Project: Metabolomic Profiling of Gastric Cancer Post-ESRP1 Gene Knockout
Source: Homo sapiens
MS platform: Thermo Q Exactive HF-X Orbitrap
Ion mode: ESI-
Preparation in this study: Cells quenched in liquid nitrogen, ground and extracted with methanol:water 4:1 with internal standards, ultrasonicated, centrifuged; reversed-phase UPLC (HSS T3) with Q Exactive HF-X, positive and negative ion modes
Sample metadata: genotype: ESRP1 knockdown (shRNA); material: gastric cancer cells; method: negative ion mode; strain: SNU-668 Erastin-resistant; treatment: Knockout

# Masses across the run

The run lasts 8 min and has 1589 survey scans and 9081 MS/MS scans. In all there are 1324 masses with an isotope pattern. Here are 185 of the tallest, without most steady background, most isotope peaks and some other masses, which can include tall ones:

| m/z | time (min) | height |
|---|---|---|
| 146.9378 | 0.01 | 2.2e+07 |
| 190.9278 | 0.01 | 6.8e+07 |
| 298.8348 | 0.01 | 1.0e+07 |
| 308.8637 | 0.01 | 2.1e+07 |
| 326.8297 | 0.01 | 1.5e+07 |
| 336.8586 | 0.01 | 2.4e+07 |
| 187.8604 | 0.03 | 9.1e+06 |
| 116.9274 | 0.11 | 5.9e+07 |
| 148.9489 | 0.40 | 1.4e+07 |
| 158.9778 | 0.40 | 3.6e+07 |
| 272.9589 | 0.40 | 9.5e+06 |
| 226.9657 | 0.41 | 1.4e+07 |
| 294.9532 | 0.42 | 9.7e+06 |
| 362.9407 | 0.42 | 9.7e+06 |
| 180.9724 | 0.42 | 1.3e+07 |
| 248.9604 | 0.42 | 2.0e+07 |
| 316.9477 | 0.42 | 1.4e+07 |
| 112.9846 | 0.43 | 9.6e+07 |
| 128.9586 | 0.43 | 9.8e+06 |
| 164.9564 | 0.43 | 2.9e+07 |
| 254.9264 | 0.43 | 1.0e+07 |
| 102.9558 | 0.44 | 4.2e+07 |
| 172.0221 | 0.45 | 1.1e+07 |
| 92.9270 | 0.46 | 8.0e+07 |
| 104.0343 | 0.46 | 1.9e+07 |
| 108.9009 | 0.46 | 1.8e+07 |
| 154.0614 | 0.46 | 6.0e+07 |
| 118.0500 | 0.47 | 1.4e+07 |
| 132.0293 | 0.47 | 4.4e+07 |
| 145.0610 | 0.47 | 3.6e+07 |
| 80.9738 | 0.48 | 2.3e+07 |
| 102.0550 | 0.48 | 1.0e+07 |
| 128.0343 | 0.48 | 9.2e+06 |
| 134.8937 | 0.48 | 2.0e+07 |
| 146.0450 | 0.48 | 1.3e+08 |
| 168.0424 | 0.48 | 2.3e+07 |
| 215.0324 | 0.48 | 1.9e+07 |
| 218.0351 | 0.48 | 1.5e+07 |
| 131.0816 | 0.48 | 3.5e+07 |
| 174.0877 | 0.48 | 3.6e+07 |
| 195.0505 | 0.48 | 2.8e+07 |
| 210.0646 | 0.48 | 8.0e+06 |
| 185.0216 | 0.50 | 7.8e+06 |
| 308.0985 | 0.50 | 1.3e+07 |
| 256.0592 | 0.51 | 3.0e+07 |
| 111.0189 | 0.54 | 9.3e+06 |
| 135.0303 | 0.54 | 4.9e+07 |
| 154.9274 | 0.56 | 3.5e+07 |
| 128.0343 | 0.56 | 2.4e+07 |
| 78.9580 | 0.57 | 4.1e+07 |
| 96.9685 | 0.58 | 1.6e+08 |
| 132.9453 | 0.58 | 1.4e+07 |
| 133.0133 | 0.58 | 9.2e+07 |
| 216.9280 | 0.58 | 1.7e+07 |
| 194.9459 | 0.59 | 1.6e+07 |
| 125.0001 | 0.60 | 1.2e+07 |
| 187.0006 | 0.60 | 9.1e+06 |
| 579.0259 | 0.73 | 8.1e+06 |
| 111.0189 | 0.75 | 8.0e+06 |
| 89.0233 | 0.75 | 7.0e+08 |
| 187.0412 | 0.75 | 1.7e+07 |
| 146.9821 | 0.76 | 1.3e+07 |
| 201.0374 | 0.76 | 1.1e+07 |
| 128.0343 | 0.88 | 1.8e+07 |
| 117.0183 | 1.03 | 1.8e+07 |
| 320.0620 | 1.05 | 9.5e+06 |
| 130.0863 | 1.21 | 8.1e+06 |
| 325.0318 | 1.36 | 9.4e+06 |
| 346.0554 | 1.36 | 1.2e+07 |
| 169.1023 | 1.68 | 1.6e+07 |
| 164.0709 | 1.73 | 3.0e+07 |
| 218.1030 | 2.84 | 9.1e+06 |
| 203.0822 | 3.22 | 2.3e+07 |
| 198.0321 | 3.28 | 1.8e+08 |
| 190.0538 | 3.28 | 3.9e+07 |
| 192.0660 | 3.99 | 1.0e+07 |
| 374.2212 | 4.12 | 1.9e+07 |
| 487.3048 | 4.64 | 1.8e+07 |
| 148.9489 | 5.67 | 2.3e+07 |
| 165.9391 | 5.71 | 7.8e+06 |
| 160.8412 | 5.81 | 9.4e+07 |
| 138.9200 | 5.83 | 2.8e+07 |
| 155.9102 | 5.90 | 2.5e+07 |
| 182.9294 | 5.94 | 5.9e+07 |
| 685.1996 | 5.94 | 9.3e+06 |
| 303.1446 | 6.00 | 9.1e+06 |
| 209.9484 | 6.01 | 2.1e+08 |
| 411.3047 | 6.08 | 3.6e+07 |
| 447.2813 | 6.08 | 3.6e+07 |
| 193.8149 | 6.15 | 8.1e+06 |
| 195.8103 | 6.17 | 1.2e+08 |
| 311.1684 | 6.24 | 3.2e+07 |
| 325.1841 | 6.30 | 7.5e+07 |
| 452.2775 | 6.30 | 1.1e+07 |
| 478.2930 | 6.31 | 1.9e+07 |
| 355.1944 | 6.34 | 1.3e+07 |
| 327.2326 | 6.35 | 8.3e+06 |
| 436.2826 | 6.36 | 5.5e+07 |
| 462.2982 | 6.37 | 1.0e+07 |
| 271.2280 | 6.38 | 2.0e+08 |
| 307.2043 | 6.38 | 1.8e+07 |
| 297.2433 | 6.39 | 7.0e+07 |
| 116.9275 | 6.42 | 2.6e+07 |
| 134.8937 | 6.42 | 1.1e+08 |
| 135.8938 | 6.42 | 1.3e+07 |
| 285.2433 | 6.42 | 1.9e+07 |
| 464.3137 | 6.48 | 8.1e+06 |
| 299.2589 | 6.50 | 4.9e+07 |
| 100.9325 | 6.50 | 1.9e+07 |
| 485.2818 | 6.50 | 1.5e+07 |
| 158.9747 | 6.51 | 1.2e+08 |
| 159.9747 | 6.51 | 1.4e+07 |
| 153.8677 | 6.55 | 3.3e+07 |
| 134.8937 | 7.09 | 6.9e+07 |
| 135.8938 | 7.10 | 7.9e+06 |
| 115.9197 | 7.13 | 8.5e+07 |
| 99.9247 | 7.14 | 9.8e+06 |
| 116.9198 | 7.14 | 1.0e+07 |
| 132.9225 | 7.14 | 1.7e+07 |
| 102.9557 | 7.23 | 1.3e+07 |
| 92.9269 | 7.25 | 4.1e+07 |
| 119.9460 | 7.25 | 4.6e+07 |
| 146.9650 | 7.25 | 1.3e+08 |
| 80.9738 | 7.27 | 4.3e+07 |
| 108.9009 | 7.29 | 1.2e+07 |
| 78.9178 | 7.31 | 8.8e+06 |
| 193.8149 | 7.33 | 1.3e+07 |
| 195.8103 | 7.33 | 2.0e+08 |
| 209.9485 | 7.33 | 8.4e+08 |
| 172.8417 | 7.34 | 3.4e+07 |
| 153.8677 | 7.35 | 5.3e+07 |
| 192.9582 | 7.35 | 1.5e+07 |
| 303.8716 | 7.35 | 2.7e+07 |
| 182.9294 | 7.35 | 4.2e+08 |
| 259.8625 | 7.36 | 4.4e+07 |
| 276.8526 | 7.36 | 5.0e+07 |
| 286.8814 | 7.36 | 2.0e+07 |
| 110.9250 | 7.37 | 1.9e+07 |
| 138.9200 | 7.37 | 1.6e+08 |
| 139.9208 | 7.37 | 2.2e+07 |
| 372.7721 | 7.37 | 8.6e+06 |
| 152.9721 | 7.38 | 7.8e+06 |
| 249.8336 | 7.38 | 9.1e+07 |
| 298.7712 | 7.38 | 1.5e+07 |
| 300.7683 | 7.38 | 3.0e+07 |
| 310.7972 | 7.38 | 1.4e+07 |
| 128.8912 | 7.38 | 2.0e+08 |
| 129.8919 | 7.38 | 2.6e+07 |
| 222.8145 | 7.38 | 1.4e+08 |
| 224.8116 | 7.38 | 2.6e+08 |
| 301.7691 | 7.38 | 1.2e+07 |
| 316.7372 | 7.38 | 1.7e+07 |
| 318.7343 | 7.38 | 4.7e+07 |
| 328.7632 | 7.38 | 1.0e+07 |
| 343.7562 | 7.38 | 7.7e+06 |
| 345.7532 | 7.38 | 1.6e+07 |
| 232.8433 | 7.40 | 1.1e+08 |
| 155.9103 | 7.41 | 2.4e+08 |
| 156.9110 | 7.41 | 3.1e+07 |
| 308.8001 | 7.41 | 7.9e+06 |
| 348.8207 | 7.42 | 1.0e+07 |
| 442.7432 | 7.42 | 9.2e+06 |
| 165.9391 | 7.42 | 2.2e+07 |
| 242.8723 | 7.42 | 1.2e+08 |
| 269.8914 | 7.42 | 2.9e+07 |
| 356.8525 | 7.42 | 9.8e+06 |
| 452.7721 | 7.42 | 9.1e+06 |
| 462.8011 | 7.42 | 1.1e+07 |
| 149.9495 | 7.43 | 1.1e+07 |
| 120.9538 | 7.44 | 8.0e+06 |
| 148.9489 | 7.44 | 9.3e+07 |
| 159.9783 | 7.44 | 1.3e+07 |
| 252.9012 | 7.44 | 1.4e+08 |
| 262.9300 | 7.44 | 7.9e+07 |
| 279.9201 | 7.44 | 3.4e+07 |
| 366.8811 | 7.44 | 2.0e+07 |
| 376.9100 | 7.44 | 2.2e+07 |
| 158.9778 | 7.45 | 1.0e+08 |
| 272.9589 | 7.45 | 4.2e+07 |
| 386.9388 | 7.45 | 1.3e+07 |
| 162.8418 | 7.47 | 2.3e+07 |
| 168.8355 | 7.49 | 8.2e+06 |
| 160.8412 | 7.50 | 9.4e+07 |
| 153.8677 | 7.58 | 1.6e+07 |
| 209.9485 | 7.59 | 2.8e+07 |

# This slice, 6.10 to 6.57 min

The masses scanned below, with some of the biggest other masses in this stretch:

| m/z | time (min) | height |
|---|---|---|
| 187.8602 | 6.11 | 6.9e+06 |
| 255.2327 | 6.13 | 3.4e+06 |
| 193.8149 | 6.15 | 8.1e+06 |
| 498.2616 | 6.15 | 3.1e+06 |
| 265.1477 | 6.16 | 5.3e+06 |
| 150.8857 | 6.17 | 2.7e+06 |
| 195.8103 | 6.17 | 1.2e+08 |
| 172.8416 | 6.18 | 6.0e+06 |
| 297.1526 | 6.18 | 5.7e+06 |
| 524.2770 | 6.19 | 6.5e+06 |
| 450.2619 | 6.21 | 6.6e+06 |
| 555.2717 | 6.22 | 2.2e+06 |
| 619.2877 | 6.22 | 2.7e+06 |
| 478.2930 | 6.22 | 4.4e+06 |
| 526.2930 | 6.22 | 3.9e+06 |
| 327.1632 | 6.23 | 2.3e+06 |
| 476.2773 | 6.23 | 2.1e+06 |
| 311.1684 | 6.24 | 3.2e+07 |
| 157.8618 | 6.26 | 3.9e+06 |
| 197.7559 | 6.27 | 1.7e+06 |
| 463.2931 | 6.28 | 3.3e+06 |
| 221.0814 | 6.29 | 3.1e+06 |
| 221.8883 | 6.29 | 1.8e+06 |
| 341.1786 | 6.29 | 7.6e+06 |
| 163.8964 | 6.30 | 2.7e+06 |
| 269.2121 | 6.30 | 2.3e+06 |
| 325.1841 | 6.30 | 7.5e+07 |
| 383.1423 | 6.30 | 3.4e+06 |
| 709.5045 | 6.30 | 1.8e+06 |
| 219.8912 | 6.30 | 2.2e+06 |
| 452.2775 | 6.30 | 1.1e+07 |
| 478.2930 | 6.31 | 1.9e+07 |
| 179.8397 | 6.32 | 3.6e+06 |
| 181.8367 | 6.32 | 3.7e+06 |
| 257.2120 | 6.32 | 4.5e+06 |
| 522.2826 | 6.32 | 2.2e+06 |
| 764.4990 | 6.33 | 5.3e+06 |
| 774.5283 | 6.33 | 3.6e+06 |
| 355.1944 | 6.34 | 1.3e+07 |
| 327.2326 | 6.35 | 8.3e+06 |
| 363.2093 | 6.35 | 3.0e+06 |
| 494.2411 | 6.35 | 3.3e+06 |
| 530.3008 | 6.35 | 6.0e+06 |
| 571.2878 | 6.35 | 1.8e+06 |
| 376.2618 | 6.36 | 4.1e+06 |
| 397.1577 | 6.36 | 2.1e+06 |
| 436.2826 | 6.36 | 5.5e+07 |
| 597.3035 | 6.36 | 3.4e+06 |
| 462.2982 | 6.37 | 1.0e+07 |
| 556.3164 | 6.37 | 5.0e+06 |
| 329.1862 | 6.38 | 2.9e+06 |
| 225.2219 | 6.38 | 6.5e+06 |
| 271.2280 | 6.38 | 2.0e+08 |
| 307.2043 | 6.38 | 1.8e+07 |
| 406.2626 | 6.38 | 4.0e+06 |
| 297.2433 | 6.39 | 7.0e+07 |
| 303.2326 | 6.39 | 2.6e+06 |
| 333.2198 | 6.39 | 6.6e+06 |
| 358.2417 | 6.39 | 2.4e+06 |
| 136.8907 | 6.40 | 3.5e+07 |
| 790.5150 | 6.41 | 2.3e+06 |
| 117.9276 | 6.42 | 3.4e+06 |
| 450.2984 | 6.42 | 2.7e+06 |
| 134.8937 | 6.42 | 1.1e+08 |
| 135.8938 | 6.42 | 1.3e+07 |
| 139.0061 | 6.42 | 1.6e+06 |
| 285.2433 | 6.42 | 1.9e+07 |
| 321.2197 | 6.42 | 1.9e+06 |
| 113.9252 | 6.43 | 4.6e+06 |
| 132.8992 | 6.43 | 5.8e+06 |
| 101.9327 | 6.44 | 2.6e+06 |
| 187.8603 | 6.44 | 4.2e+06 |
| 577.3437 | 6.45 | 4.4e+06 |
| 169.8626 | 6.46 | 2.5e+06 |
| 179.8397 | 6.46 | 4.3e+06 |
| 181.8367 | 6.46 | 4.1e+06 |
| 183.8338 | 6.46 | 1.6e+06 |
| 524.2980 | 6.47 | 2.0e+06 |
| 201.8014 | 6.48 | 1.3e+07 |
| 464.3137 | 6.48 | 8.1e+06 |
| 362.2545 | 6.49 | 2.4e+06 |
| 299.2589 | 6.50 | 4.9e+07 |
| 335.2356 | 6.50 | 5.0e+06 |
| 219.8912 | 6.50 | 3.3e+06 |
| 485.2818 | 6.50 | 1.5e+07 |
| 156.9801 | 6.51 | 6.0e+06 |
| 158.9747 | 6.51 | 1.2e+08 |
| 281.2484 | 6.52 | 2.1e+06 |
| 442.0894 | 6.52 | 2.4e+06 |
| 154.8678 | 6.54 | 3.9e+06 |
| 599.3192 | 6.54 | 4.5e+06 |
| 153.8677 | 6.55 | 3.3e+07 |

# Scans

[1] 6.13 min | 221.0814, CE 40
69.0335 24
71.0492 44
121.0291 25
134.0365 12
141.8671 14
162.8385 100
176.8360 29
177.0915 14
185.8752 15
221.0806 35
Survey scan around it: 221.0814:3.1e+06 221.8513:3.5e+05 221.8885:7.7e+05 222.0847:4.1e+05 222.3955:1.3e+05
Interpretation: Composition C12H13O4-; not identified further. Much of the strong signal is not assigned to this ion.

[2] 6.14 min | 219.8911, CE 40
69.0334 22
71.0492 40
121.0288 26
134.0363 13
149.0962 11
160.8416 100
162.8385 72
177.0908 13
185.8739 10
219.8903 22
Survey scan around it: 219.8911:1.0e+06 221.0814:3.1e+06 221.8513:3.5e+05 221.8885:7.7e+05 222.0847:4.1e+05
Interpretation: Likely inorganic or metal-containing ion. (p = 0.80)

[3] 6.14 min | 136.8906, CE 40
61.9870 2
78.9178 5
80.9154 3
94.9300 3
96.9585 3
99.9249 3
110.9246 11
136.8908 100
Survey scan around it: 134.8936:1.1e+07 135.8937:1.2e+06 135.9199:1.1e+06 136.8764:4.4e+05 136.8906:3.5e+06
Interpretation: Likely inorganic or metal-containing ion. (p = 0.80)

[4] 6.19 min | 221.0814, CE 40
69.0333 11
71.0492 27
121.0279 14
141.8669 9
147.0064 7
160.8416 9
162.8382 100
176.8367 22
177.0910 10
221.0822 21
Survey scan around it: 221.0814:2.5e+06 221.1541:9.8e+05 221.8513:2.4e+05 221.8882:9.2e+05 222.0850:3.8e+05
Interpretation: Composition C12H13O4-; not identified further.

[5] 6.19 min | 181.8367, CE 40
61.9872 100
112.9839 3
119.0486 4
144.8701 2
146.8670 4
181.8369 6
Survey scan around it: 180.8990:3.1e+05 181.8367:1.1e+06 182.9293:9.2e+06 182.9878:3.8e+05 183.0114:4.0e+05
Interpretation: Likely inorganic or metal-containing ion. (p = 0.80)

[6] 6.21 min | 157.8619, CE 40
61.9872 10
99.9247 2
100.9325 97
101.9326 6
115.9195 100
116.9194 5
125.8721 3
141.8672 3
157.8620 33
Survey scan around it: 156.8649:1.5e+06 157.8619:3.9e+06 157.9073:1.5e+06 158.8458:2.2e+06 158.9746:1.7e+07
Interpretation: Likely inorganic or metal-containing ion. (p = 0.80)

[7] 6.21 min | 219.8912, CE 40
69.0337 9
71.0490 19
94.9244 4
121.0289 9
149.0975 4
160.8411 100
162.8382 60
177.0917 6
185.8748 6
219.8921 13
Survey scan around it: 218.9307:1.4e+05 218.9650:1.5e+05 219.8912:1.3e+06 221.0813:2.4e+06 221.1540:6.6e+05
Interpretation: Likely inorganic or metal-containing ion. (p = 0.80)

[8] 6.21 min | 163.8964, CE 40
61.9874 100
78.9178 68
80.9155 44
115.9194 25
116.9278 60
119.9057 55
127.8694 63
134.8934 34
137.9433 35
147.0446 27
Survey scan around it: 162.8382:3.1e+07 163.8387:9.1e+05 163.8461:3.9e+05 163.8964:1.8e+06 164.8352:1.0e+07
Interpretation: Likely inorganic or metal-containing ion. (p = 0.80)

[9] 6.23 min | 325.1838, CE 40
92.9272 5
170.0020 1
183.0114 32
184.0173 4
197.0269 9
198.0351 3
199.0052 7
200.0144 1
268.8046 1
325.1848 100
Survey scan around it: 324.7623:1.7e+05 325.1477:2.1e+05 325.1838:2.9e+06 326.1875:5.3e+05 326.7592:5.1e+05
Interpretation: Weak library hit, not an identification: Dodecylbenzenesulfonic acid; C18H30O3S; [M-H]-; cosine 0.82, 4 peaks. Tentative formulas, best first: C18H29O3S-, score 0.41.

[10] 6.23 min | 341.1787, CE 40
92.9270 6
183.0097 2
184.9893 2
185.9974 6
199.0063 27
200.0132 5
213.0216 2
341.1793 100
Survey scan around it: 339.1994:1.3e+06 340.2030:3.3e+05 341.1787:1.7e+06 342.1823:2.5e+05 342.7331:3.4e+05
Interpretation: Tentative formulas, best first: C18H29O4S-, score 0.23.

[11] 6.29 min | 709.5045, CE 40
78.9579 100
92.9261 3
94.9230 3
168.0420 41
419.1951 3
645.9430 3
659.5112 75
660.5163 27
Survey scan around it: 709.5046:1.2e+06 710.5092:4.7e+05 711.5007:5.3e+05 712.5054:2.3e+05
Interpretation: Tentative formulas, best first: C37H75ClN2O6P-, score 0.29.

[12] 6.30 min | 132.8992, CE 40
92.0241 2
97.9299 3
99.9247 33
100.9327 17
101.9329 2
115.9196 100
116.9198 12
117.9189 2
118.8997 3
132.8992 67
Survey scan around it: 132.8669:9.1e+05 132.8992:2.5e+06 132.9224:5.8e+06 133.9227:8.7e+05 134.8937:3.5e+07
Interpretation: Likely inorganic or metal-containing ion. A better scan would help confirm this. (p = 0.78) The spectrum may be mixed.

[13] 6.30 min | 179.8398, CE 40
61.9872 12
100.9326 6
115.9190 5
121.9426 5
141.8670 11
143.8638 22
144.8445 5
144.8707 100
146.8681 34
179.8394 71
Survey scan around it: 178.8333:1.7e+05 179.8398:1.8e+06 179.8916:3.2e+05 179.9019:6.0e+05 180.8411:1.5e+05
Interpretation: Likely inorganic or metal-containing ion. (p = 0.80)

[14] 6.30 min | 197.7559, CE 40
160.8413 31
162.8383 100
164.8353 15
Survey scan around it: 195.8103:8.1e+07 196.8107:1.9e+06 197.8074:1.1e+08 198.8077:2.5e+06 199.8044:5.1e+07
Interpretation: Likely inorganic or metal-containing ion. (p = 0.80) The spectrum may be mixed.

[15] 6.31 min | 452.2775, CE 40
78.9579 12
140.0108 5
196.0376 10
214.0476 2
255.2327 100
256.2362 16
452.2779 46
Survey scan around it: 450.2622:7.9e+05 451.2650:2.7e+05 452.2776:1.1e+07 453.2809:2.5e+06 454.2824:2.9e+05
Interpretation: LPE 16:0, C21H44NO7P, [M-H]-; lysophosphatidylethanolamine by its class-specific fragments. Branching and the place of the chain on the backbone are not determined.
Fragment ions: 78.9579: O3P-; 140.0108: C2H7NO4P-; 196.0376: C5H11NO5P-; 452.2779: precursor

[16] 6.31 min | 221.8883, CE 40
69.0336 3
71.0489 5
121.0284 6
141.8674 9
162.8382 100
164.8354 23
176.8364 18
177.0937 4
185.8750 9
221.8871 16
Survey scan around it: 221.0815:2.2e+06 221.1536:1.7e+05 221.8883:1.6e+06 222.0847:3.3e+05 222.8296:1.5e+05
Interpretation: Likely inorganic or metal-containing ion. (p = 0.80)

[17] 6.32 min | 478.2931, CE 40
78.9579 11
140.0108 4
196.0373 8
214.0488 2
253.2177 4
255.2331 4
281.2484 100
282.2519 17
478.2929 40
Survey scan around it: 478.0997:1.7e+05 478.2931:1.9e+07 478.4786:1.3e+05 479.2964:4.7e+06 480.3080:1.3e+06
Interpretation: Fragments are those of a lysophosphatidylethanolamine. Mass fits LPE 18:1, C23H46NO7P, as [M-H]-.
Fragment ions: 78.9579: O3P-; 140.0108: C2H7NO4P-; 196.0373: C5H11NO5P-; 478.2929: precursor

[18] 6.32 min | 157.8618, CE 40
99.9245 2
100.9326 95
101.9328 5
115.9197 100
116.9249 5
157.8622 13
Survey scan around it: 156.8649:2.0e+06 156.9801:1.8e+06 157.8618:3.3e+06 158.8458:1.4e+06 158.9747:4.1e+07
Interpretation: Likely inorganic or metal-containing ion. (p = 0.80)

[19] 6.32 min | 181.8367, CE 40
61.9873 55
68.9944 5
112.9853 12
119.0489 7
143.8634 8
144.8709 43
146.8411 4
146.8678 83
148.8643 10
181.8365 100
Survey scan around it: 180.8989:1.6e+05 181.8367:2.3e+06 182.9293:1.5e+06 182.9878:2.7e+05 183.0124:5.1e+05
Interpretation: Likely inorganic or metal-containing ion. (p = 0.80)

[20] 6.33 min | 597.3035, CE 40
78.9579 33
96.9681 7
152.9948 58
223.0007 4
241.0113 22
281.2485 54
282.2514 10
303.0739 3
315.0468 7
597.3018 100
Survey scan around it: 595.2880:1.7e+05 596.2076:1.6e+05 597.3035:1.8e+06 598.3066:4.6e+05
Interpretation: Fragments are those of a lysophosphatidylinositol. Mass fits LPI 18:1, C27H51O12P, as [M-H]-.
Fragment ions: 78.9579: O3P-; 96.9681: H2O4P-; 152.9948: C3H6O5P-; 223.0007: C6H8O7P-; 315.0468: C9H16O10P-; 597.3018: precursor

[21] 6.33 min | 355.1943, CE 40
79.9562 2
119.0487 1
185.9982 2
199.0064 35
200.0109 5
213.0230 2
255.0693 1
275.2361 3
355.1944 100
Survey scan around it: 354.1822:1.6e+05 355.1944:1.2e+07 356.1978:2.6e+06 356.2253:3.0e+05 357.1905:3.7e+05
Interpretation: Likely formula C19H32O4S ([M-H]-, ion C19H31O4S-). (p = 0.94).
Fragment ions: 199.0064: C8H7O4S-; 275.2361: C19H31O- (SO3 lost); 355.1944: precursor

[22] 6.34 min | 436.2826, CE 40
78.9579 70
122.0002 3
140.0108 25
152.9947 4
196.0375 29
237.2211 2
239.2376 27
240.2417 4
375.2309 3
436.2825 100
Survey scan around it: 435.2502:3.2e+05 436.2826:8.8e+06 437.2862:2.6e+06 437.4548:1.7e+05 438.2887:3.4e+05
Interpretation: Composition C21H43NO6P-; not identified further. (p = 1.00). Class: Glycerophospholipids.
Fragment ions: 78.9579: O3P-; 122.0002: C2H5NO3P-; 140.0108: C2H7NO4P-; 152.9947: C3H6O5P-; 196.0375: C5H11NO5P-; 436.2825: precursor

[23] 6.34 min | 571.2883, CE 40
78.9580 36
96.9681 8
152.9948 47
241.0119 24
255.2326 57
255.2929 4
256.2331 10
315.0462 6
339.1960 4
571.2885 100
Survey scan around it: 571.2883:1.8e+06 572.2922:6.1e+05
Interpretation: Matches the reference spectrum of LPI 16:0: C25H49O12P, ion [M-H]-. (lysophosphatidylinositol).
Fragment ions: 78.9580: O3P-; 96.9681: H2O4P-; 152.9948: C3H6O5P-; 315.0462: C9H16O10P-; 571.2885: precursor

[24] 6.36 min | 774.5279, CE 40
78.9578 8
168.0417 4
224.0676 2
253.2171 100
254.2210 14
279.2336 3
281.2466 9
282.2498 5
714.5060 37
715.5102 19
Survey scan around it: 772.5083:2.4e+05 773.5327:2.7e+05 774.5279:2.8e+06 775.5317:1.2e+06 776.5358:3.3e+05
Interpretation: phosphatidylcholine; PC 16:1_16:1; C40H76NO8P; [M+HCOO]-. Chain lengths come from the fragments; sn-positions and double-bond positions are open.
Fragment ions: 78.9578: O3P-; 281.2466: C18H33O2-

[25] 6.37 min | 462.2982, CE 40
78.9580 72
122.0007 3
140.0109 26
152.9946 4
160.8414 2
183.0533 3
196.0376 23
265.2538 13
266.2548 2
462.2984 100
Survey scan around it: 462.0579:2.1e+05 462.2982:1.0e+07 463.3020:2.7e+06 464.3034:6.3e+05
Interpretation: Likely formula C23H46NO6P ([M-H]-, ion C23H45NO6P-). (p = 1.00). Class: Glycerophospholipids.
Fragment ions: 78.9580: O3P-; 140.0109: C2H7NO4P-; 152.9946: C3H6O5P-; 196.0376: C5H11NO5P-; 462.2984: precursor

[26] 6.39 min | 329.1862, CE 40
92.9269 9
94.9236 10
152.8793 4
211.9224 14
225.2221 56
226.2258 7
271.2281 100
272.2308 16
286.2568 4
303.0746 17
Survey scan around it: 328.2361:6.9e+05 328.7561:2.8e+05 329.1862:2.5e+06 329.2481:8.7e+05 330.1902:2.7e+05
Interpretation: Composition C16H31ClNaO3-; not identified further. Another ion of the same compound would help confirm this.

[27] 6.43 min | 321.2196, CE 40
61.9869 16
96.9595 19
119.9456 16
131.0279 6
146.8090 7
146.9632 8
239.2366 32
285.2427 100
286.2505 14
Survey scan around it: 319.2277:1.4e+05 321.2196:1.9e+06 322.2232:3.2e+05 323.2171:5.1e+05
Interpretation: Composition C17H34ClO3-; not identified further. Another ion of the same compound would help confirm this.

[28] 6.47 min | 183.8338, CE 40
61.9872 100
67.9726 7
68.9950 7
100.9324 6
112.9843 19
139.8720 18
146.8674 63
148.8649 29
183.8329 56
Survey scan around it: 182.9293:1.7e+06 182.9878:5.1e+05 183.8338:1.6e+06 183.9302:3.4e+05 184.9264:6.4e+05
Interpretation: Likely inorganic or metal-containing ion. (p = 0.80)

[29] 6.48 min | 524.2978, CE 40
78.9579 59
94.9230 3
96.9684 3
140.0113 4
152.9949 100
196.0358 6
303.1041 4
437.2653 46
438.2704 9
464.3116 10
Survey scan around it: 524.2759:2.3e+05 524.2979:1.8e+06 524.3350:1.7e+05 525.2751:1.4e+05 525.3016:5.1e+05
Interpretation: Composition C24H47NO9P-; not identified further. (p = 1.00). Class: Glycerophospholipids.
Fragment ions: 78.9579: O3P-; 140.0113: C2H7NO4P-; 152.9949: C3H6O5P-; 196.0358: C5H11NO5P-; 437.2653: C21H42O7P- (C3H5NO2 lost)

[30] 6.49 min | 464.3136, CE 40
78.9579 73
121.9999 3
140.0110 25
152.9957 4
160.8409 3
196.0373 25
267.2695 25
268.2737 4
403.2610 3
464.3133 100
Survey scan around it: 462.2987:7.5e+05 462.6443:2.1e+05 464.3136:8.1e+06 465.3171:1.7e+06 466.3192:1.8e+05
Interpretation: Composition C23H47NO6P-; not identified further. (p = 1.00). Class: Glycerophospholipids.
Fragment ions: 78.9579: O3P-; 140.0110: C2H7NO4P-; 152.9957: C3H6O5P-; 196.0373: C5H11NO5P-; 464.3133: precursor

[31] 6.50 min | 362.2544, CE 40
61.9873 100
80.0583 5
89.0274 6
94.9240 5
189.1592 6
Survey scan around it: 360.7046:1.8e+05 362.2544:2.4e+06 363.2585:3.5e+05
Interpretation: Composition C18H36NO6-; not identified further. (p = 0.97)

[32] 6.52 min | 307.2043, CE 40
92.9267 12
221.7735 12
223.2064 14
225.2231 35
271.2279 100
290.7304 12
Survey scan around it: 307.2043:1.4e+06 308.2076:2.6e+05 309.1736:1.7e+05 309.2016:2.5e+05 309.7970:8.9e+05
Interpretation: Composition C16H32ClO3-; not identified further. Another ion of the same compound would help confirm this.

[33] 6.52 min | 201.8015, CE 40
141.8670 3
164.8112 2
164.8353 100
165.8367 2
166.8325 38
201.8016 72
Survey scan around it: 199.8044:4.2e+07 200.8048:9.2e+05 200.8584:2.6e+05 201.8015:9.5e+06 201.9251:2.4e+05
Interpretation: Likely inorganic or metal-containing ion. (p = 0.80)

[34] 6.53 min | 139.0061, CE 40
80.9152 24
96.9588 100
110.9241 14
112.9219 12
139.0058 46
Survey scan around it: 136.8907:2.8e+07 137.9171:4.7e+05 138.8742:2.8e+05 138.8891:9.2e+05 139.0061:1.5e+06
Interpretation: Likely formula C3H8O4S ([M-H]-, ion C3H7O4S-). (p = 0.72) The spectrum may be mixed.
Fragment ions: 96.9588: HO4S- (C3H6 lost); 139.0058: precursor
Possible structures for C3H8O4S [M-H]- (probability): propyl hydrogen sulfate, CCCOS(=O)(=O)O 0.10; propan-2-yl hydrogen sulfate, CC(C)OS(=O)(=O)O 0.08; something else 0.82

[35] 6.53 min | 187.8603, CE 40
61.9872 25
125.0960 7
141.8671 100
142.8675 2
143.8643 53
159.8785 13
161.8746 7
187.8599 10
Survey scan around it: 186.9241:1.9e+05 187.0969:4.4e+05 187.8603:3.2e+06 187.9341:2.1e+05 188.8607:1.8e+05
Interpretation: Likely inorganic or metal-containing ion. (p = 0.80)

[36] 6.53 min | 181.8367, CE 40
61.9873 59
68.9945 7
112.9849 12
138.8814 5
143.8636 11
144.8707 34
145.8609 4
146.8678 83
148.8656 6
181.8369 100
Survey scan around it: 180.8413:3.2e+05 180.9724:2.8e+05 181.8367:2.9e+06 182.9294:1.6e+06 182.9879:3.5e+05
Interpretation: Likely inorganic or metal-containing ion. (p = 0.80)

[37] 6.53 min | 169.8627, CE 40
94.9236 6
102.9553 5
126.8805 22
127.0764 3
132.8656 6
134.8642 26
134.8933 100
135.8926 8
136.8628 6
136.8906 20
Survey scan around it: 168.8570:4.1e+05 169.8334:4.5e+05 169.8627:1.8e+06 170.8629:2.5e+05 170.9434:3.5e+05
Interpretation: Likely inorganic or metal-containing ion. (p = 0.80)

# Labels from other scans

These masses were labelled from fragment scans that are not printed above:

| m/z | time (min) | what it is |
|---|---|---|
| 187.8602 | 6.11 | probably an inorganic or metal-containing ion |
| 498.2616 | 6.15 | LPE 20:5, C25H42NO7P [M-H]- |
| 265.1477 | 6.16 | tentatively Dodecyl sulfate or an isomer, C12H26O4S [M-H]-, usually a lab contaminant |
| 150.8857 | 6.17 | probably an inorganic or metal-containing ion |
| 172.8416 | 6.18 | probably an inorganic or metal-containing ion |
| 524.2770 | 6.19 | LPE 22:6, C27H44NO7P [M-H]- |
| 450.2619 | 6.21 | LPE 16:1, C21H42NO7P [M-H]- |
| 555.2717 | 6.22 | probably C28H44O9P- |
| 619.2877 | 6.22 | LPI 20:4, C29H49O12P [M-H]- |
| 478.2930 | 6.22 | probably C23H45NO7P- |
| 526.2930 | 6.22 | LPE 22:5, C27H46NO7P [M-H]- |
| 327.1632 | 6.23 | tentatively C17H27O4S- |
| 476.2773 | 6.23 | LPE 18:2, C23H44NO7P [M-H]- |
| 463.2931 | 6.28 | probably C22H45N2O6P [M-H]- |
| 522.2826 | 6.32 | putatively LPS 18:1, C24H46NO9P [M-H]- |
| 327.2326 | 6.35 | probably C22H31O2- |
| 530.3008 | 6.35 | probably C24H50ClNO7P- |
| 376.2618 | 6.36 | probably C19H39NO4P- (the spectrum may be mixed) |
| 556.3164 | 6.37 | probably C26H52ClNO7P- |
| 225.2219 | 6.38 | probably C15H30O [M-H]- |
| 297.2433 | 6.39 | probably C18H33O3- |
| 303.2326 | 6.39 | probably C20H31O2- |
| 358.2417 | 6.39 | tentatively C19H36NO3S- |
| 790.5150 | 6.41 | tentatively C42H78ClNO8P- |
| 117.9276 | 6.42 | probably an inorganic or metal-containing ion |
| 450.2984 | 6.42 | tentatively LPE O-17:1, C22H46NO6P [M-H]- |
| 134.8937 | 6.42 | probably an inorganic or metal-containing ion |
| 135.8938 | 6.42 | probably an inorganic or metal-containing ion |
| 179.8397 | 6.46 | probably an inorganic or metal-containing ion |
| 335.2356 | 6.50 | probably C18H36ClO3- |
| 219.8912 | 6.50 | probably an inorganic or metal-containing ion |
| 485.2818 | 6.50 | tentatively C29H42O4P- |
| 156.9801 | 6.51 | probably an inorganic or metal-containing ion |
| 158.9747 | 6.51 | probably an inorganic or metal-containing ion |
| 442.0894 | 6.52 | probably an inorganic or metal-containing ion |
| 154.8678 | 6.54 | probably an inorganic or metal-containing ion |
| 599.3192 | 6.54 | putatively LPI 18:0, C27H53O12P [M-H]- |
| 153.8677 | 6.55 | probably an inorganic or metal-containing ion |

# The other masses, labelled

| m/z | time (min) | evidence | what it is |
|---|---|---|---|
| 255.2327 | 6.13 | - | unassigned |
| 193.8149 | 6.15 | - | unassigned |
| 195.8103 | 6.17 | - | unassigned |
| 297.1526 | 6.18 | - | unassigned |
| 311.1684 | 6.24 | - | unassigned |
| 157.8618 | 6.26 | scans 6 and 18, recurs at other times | probably an inorganic or metal-containing ion (perhaps background, or a peak's tail) |
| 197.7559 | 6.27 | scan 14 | probably an inorganic or metal-containing ion |
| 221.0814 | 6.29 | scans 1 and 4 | probably C12H13O4- (the spectrum may be mixed) |
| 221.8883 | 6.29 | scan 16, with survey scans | probably an isotope peak of 219.8912 |
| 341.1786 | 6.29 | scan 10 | unassigned |
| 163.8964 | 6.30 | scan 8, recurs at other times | probably an inorganic or metal-containing ion (perhaps background, or a peak's tail) |
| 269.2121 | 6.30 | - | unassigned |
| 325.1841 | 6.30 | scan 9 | unassigned |
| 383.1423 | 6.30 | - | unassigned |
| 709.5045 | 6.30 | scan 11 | unassigned |
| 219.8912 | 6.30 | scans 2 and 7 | probably an inorganic or metal-containing ion |
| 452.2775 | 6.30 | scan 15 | LPE 16:0, C21H44NO7P [M-H]- |
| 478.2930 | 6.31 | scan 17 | LPE 18:1, C23H46NO7P [M-H]- |
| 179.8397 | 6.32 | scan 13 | probably an inorganic or metal-containing ion |
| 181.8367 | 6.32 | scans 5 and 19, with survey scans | probably an isotope peak of 179.8397 |
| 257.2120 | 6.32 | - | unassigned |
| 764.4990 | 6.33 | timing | probably [M+Cl]- of the molecule that gives 774.5283 (PC 16:1_16:1) |
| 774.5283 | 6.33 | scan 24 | PC 16:1_16:1, C40H76NO8P [M+HCOO]- |
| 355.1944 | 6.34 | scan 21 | probably C19H32O4S [M-H]- |
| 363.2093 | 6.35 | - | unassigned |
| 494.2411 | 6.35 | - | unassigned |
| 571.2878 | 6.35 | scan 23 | putatively LPI 16:0, C25H49O12P [M-H]- |
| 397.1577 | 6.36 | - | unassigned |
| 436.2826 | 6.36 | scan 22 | C21H43NO6P- |
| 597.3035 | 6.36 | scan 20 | LPI 18:1, C27H51O12P [M-H]- |
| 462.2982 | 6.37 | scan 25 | probably C23H46NO6P [M-H]- |
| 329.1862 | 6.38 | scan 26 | probably C16H31ClNaO3- |
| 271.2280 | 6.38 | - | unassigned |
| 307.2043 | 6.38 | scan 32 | probably C16H32ClO3- |
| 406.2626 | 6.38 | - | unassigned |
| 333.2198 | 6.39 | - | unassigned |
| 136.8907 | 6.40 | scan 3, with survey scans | probably an isotope peak of 134.8937 |
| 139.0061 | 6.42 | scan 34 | probably C3H8O4S [M-H]- (the spectrum may be mixed) |
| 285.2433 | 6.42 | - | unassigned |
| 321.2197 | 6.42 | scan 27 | probably C17H34ClO3- |
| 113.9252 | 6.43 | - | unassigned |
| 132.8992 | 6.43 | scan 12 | probably an inorganic or metal-containing ion |
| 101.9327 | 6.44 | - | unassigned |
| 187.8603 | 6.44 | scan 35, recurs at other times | probably an inorganic or metal-containing ion (perhaps background, or a peak's tail) |
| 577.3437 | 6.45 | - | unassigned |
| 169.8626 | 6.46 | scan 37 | probably an inorganic or metal-containing ion |
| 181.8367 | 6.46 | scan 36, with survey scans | probably an isotope peak of 179.8397 |
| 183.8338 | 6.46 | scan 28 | probably an inorganic or metal-containing ion |
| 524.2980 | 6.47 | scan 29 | C24H47NO9P- |
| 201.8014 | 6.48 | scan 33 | probably an inorganic or metal-containing ion |
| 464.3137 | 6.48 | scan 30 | C23H47NO6P- |
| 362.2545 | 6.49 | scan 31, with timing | probably [M+NO3]- of the molecule that gives 335.2356 (C18H36O3) |
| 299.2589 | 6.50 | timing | probably [M-H]- of the molecule that gives 335.2356 (C18H36O3) |
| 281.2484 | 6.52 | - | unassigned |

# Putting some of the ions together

- At 6.33 min, 2 masses probably come from one molecule, PC 16:1_16:1 (C40H76NO8P): 774.5283 [M+HCOO]- and 764.4990 [M+Cl]-.
- At 6.50 min, 3 masses probably come from one molecule, C18H36O3: 335.2356 [M+Cl]-, 299.2589 [M-H]- and 362.2545 [M+NO3]-.